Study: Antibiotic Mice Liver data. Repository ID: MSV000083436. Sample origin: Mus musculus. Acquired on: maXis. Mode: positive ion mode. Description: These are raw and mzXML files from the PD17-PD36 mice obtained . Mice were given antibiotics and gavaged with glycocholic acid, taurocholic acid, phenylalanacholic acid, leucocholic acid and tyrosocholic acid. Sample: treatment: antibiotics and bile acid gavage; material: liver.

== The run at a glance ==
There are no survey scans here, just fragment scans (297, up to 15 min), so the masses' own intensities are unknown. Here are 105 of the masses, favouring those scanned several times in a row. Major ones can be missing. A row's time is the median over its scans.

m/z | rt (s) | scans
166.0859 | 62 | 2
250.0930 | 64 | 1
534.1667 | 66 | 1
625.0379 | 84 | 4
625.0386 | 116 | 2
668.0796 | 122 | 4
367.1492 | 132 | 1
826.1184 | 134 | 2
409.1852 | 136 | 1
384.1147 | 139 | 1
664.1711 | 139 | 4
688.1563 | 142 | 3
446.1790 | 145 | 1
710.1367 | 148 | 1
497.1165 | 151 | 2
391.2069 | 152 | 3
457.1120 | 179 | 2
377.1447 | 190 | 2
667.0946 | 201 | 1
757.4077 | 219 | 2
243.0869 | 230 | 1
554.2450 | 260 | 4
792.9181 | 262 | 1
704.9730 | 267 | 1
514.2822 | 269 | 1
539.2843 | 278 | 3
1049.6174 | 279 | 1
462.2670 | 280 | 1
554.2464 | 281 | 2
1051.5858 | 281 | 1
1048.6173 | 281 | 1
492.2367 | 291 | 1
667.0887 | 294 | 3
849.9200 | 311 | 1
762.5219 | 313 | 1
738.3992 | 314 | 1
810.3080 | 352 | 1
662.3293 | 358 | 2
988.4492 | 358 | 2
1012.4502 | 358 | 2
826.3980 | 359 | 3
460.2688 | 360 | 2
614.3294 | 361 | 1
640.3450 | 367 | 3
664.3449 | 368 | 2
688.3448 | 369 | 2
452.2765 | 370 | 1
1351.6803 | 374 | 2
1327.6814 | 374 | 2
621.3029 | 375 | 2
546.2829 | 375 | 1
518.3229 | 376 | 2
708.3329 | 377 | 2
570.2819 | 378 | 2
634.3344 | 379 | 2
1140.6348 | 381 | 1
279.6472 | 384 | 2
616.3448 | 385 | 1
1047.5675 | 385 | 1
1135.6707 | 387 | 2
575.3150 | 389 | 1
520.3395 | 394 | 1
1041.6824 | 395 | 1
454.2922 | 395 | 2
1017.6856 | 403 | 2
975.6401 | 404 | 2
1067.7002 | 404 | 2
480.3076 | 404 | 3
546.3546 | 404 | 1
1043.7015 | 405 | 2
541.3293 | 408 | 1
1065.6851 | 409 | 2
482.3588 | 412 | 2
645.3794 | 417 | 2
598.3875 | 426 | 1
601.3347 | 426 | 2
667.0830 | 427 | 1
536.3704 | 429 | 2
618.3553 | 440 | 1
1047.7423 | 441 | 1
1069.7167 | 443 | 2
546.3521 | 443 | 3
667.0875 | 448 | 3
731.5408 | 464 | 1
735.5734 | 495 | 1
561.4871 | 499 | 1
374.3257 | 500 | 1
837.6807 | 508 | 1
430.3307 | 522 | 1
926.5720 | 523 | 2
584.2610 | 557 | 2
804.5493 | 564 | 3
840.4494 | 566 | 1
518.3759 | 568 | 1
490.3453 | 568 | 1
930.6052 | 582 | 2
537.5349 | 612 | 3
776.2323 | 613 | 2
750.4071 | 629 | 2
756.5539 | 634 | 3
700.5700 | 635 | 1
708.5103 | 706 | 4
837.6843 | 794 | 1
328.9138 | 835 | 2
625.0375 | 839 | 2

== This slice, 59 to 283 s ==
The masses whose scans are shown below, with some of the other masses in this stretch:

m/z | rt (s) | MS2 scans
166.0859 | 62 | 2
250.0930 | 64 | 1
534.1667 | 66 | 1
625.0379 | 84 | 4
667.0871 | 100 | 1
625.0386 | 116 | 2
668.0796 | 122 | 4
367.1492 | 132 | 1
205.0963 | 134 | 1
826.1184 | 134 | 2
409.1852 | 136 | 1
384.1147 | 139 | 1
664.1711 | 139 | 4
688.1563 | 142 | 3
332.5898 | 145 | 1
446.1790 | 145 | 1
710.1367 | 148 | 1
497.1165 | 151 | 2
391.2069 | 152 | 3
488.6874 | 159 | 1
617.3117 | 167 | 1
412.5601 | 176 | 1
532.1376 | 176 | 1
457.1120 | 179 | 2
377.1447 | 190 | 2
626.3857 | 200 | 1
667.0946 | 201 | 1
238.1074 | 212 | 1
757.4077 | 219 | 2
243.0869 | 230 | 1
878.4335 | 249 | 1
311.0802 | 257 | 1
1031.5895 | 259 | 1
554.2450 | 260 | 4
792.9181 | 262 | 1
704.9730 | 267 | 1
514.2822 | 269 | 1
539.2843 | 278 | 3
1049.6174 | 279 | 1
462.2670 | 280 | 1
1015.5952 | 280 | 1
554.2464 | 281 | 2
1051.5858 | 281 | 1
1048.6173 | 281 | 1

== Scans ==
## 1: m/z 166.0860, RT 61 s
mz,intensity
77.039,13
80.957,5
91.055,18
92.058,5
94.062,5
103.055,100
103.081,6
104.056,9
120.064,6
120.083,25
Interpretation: Neutral losses: C2H5NO2 to 91.055. Best ion formula, uncertain: C9H12NO2+. The call may need more than this one scan.

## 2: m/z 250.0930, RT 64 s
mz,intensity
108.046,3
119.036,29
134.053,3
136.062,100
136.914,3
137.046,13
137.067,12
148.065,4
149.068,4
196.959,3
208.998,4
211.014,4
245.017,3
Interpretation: Likely formula C10H11N5O3 ([M+H]+, ion C10H12N5O3+). A better scan would help confirm this.
Candidates for C10H11N5O3 [M+H]+, with the chance of each: 0.09 Nc1ncnc2c1ncn2C1OC(CO)C=C1O | 0.05 Nc1ncnc2c1ncn2C1C=C(O)C(CO)O1 (in silico) | 0.03 Nc1ncnc2c1ncn2C1OC(CO)C2OC21 | 0.83 other

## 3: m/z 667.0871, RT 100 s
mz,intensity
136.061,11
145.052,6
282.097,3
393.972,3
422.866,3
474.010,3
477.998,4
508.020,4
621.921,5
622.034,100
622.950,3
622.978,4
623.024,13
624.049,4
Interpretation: No confident match or formula.

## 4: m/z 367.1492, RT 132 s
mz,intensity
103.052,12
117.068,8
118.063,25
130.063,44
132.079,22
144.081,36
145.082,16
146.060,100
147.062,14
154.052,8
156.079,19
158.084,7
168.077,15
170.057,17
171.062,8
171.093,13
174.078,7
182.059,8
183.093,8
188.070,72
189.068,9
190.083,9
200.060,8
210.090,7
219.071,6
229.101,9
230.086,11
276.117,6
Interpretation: Likely formula C17H22N2O7 ([M+H]+, ion C17H23N2O7+). A better scan would help confirm this.
Candidates for C17H22N2O7 [M+H]+, with the chance of each: 0.13 O=C(O)C(Cc1c[nH]c2ccccc12)NCC(=O)C(O)C(O)C(O)CO | 0.05 N-(1-Deoxy-1-fructosyl)tryptophan, O=C(O)C(Cc1c[nH]c2ccccc12)NCC1(O)OC(CO)C(O)C1O | 0.82 other

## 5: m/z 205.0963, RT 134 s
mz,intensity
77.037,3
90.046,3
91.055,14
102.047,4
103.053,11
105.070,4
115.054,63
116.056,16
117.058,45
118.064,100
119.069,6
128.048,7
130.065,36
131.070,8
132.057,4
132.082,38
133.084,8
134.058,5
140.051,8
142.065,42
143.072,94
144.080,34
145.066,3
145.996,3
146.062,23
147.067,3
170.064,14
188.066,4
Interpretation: Fragment formulas: 144.080 C10H10N+, 142.065 C10H8N+, 130.065 C9H8N+, 118.064 C8H8N+, 115.054 C9H7+, 91.055 C7H7+. Putatively Tryptophan (C11H12N2O2, [M+H]+): NC(Cc1c[nH]c2ccccc12)C(=O)O

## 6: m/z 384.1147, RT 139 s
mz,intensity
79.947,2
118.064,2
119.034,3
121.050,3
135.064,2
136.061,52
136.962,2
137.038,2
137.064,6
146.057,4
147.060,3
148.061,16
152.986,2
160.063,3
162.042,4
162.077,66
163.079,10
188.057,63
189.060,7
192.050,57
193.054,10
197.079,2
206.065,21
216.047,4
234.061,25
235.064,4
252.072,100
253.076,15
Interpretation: Assigned ions: 252.072 C9H10N5O4+, 206.065 C7H12NO6+, 188.057 C8H6N5O+, 162.077 C7H8N5+. Level 2: S-N6-succinyladenosine | C14H17N5O8 | [M+H]+ | O=C(O)CC(Nc1ncnc2c1ncn2C1OC(CO)C(O)C1O)C(=O)O

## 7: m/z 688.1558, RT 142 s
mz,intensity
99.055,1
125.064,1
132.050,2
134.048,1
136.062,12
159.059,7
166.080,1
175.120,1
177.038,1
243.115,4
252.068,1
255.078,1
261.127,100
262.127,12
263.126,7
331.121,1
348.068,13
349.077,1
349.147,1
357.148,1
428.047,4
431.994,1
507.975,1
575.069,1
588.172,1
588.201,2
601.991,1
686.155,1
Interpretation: [M+H]+ of C21H35N7O13P2S: 3'-Dephosphocoenzyme A, CC(C)(COP(=O)(O)OP(=O)(O)OCC1OC(n2cnc3c(N)ncnc32)C(O)C1O)C(O)C(=O)NCCC(=O)NCCS.
Candidates for C21H35N7O13P2S [M+H]+, with the chance of each: 0.96 3'-Dephosphocoenzyme A, CC(C)(COP(=O)(O)OP(=O)(O)OCC1OC(n2cnc3c(N)ncnc32)C(O)C1O)C(O)C(=O)NCCC(=O)NCCS | 0.04 other

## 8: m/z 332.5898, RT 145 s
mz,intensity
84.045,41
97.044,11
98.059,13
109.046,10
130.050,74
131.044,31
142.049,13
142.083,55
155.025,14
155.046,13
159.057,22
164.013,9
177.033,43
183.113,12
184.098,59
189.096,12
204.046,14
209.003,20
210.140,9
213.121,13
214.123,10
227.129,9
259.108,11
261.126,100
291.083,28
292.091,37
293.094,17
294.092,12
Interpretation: By mass alone: 130.050 C5H8NO3+, 84.045 C4H6NO+. Commonly read as 84.045 (glutamate or glutamine fragment), though other structures fit.

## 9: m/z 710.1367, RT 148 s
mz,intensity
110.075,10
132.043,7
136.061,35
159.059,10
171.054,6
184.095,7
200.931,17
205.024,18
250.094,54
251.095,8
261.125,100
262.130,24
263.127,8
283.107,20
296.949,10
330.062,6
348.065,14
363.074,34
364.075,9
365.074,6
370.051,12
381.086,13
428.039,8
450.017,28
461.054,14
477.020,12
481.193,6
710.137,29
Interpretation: [M+Na]+ of C21H35N7O13P2S: 3'-Dephosphocoenzyme A, CC(C)(COP(=O)(O)OP(=O)(O)OCC1OC(n2cnc3c(N)ncnc32)C(O)C1O)C(O)C(=O)NCCC(=O)NCCS.
Candidates for C21H35N7O13P2S [M+Na]+, with the chance of each: 1.00 3'-Dephosphocoenzyme A, CC(C)(COP(=O)(O)OP(=O)(O)OCC1OC(n2cnc3c(N)ncnc32)C(O)C1O)C(O)C(=O)NCCC(=O)NCCS | 0.00 other

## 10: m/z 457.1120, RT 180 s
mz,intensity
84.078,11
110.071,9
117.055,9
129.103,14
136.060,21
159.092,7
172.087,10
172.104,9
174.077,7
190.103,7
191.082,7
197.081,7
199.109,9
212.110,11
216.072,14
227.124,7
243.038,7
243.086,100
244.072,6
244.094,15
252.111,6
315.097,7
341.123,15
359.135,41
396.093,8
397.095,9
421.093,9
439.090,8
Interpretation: Neutral losses: H3PO4 to 359.135. Fragments: 359.135 C17H19N4O5+, 136.060 C4H10NO4+. [M+H]+ of C17H21N4O9P, probably flavin mononucleotide, Cc1cc2nc3c(O)nc(=O)nc-3n(CC(O)C(O)C(O)COP(=O)(O)O)c2cc1C. Class: Pteridines and derivatives.
Candidates for C17H21N4O9P [M+H]+, with the chance of each: 0.78 flavin mononucleotide, Cc1cc2nc3c(O)nc(=O)nc-3n(CC(O)C(O)C(O)COP(=O)(O)O)c2cc1C | 0.07 Cc1cc2nc3c(=O)[nH]c(=O)nc-3n(CC(O)C(OP(=O)(O)O)C(O)CO)c2cc1C | 0.06 Cc1cc2nc3c(=O)[nH]c(=O)nc-3n(CC(O)C(O)C(CO)OP(=O)(O)O)c2cc1C | 0.03 Cc1ccc2c(nc3c(=O)[nH]c(=O)nc-3n2CC(O)C(O)C(O)COP(=O)(O)O)c1C | 0.06 other

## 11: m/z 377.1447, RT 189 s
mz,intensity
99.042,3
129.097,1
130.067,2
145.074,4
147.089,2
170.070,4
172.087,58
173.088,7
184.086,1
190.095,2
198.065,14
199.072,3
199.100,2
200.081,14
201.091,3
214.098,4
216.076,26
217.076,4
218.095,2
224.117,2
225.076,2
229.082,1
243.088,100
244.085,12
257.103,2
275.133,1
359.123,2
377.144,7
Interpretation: Peaks explained: 243.088 C12H11N4O2+, 216.076 C11H10N3O2+, 200.081 C11H10N3O+, 172.087 C10H10N3+. Formula C17H20N4O6, ion [M+H]+. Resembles Riboflavin (C(O)(CO)C(O)C(O)Cn1c2nc(=O)[nH]c(=O)c-2nc2cc(C)c(C)cc21) but not peak for peak; possibly an isomer.

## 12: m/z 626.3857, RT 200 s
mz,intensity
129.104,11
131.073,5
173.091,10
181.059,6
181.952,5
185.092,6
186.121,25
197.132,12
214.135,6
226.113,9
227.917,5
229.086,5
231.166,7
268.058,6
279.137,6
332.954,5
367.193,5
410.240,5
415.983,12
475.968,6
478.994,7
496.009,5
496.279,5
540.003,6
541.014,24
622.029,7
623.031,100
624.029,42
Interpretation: Best ion formula, uncertain: C29H52N7O8+. A better scan would help confirm this. Some main peaks are unassigned, so the spectrum may be mixed.

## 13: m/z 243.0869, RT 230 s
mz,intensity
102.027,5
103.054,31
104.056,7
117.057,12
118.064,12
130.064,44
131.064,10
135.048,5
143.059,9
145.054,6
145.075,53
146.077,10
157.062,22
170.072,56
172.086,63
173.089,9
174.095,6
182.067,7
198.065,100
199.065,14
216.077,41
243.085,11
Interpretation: Peaks explained: 198.065 C11H8N3O+, 172.086 C10H10N3+. [M+H]+ of lumichrome (C12H10N4O2); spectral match. Cc1cc2nc3c(=O)[nH]c(=O)nc-3[nH]c2cc1C

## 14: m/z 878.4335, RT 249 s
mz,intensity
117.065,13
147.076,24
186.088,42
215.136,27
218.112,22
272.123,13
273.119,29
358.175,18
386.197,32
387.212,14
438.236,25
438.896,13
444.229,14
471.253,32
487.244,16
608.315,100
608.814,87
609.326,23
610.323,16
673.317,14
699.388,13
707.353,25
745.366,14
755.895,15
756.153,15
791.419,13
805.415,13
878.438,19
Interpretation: By mass alone: 147.076 C5H11N2O3+, 117.065 C4H9N2O2+.

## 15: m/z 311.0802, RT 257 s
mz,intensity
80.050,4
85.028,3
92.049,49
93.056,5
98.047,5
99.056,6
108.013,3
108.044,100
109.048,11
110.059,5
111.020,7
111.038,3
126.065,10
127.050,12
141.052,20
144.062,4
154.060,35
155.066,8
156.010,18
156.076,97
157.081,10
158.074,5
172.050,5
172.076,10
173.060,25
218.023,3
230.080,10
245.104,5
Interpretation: Peaks explained: 156.076 C6H10N3O2+, 108.044 C6H6NO+, 92.049 C6H6N+. C12H14N4O4S, seen as [M+H]+. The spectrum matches Sulfadimethoxine, COc1cc(NS(=O)(=O)c2ccc(N)cc2)nc(OC)n1 (MSI level 2). Ambiguous: Sulfadoxine (COc1ncnc(NS(=O)(=O)c2ccc(N)cc2)c1OC) fits too.

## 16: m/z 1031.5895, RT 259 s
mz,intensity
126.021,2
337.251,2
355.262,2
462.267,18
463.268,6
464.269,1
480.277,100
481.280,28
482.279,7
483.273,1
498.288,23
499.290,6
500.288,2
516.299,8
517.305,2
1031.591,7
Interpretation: Composition C52H91N2O14S2+; not identified further.

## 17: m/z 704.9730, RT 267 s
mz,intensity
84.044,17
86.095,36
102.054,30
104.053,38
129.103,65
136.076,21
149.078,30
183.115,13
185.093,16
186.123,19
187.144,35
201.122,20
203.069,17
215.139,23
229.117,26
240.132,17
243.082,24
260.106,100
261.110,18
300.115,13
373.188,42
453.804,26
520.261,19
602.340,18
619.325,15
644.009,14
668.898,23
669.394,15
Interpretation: By mass alone: 102.054 C4H8NO2+, 86.095 C5H12N+, 84.044 C4H6NO+. Commonly read as 86.095 (leucine or isoleucine immonium), 84.044 (glutamate or glutamine fragment), though other structures fit.

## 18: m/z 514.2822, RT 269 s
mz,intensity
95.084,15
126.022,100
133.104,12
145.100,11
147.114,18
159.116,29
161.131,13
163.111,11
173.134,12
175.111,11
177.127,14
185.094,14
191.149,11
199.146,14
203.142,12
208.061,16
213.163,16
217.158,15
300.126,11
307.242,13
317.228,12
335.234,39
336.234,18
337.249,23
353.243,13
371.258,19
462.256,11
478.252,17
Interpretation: Peaks explained: 159.116 C12H15+, 126.022 C2H8NO3S+. Likely formula C26H43NO7S ([M+H]+, ion C26H44NO7S+).

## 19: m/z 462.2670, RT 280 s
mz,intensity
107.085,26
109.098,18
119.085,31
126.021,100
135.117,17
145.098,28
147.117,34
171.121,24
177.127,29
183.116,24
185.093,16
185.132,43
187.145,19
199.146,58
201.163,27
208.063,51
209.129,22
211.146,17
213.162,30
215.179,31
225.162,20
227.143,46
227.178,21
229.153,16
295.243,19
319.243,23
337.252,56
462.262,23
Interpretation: Fragment formulas: 337.252 C24H33O+, 227.143 C16H19O+, 208.063 C7H14NO4S+, 126.021 C2H8NO3S+. Best ion formula, uncertain: C26H40NO4S+.

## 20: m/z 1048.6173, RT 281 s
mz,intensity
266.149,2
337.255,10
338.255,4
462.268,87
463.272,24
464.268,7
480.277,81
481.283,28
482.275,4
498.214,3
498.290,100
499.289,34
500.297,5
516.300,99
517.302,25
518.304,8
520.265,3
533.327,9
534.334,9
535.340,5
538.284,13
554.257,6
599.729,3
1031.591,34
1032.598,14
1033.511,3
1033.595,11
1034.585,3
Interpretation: Neutral losses: NH3 to 1031.591. Best ion formula, uncertain: C52H94N3O14S2+. Another ion of the same compound would help confirm this.

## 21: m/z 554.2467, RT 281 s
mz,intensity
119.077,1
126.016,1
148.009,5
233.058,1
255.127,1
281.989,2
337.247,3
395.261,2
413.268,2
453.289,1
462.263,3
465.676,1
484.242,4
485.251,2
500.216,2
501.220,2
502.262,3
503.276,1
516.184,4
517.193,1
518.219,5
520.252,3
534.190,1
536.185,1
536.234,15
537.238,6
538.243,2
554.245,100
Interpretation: Neutral losses: H2O to 536.234, 3 H2O to 500.216.

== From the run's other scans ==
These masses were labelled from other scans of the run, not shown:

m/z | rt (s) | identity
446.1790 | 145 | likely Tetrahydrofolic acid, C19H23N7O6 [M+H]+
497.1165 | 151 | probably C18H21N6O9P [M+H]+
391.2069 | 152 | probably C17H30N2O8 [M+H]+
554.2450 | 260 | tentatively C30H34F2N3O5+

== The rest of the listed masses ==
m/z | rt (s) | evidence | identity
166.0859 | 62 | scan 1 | tentatively C9H12NO2+
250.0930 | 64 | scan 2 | probably C10H11N5O3 [M+H]+
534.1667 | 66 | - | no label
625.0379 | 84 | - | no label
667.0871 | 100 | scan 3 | no label
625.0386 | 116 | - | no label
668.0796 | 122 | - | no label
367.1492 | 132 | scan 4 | probably C17H22N2O7 [M+H]+
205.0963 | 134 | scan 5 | putatively Tryptophan, C11H12N2O2 [M+H]+
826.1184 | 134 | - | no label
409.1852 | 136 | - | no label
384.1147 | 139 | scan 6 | putatively S-N6-succinyladenosine, C14H17N5O8 [M+H]+
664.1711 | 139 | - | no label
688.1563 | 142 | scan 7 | 3'-Dephosphocoenzyme A, C21H35N7O13P2S [M+H]+
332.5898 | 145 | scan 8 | no label
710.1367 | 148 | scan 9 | 3'-Dephosphocoenzyme A, C21H35N7O13P2S [M+Na]+
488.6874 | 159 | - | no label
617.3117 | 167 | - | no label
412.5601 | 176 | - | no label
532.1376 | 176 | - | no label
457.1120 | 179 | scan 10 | likely flavin mononucleotide, C17H21N4O9P [M+H]+
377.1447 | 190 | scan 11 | tentatively Riboflavin or an isomer, C17H20N4O6 [M+H]+
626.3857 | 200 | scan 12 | tentatively C29H52N7O8+ (the spectrum may be mixed)
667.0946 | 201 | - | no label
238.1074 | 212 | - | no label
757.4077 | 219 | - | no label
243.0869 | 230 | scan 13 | putatively lumichrome, C12H10N4O2 [M+H]+
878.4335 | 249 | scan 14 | no label
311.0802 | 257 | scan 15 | putatively Sulfadimethoxine or an isomer, C12H14N4O4S [M+H]+, often an added standard
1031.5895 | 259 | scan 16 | C52H91N2O14S2+
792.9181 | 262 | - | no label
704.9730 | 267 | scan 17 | no label
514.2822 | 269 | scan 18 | probably C26H43NO7S [M+H]+
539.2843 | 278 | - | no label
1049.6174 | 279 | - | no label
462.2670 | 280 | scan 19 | tentatively C26H40NO4S+
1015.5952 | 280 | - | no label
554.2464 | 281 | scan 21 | no label
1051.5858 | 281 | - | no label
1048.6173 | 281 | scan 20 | tentatively C52H94N3O14S2+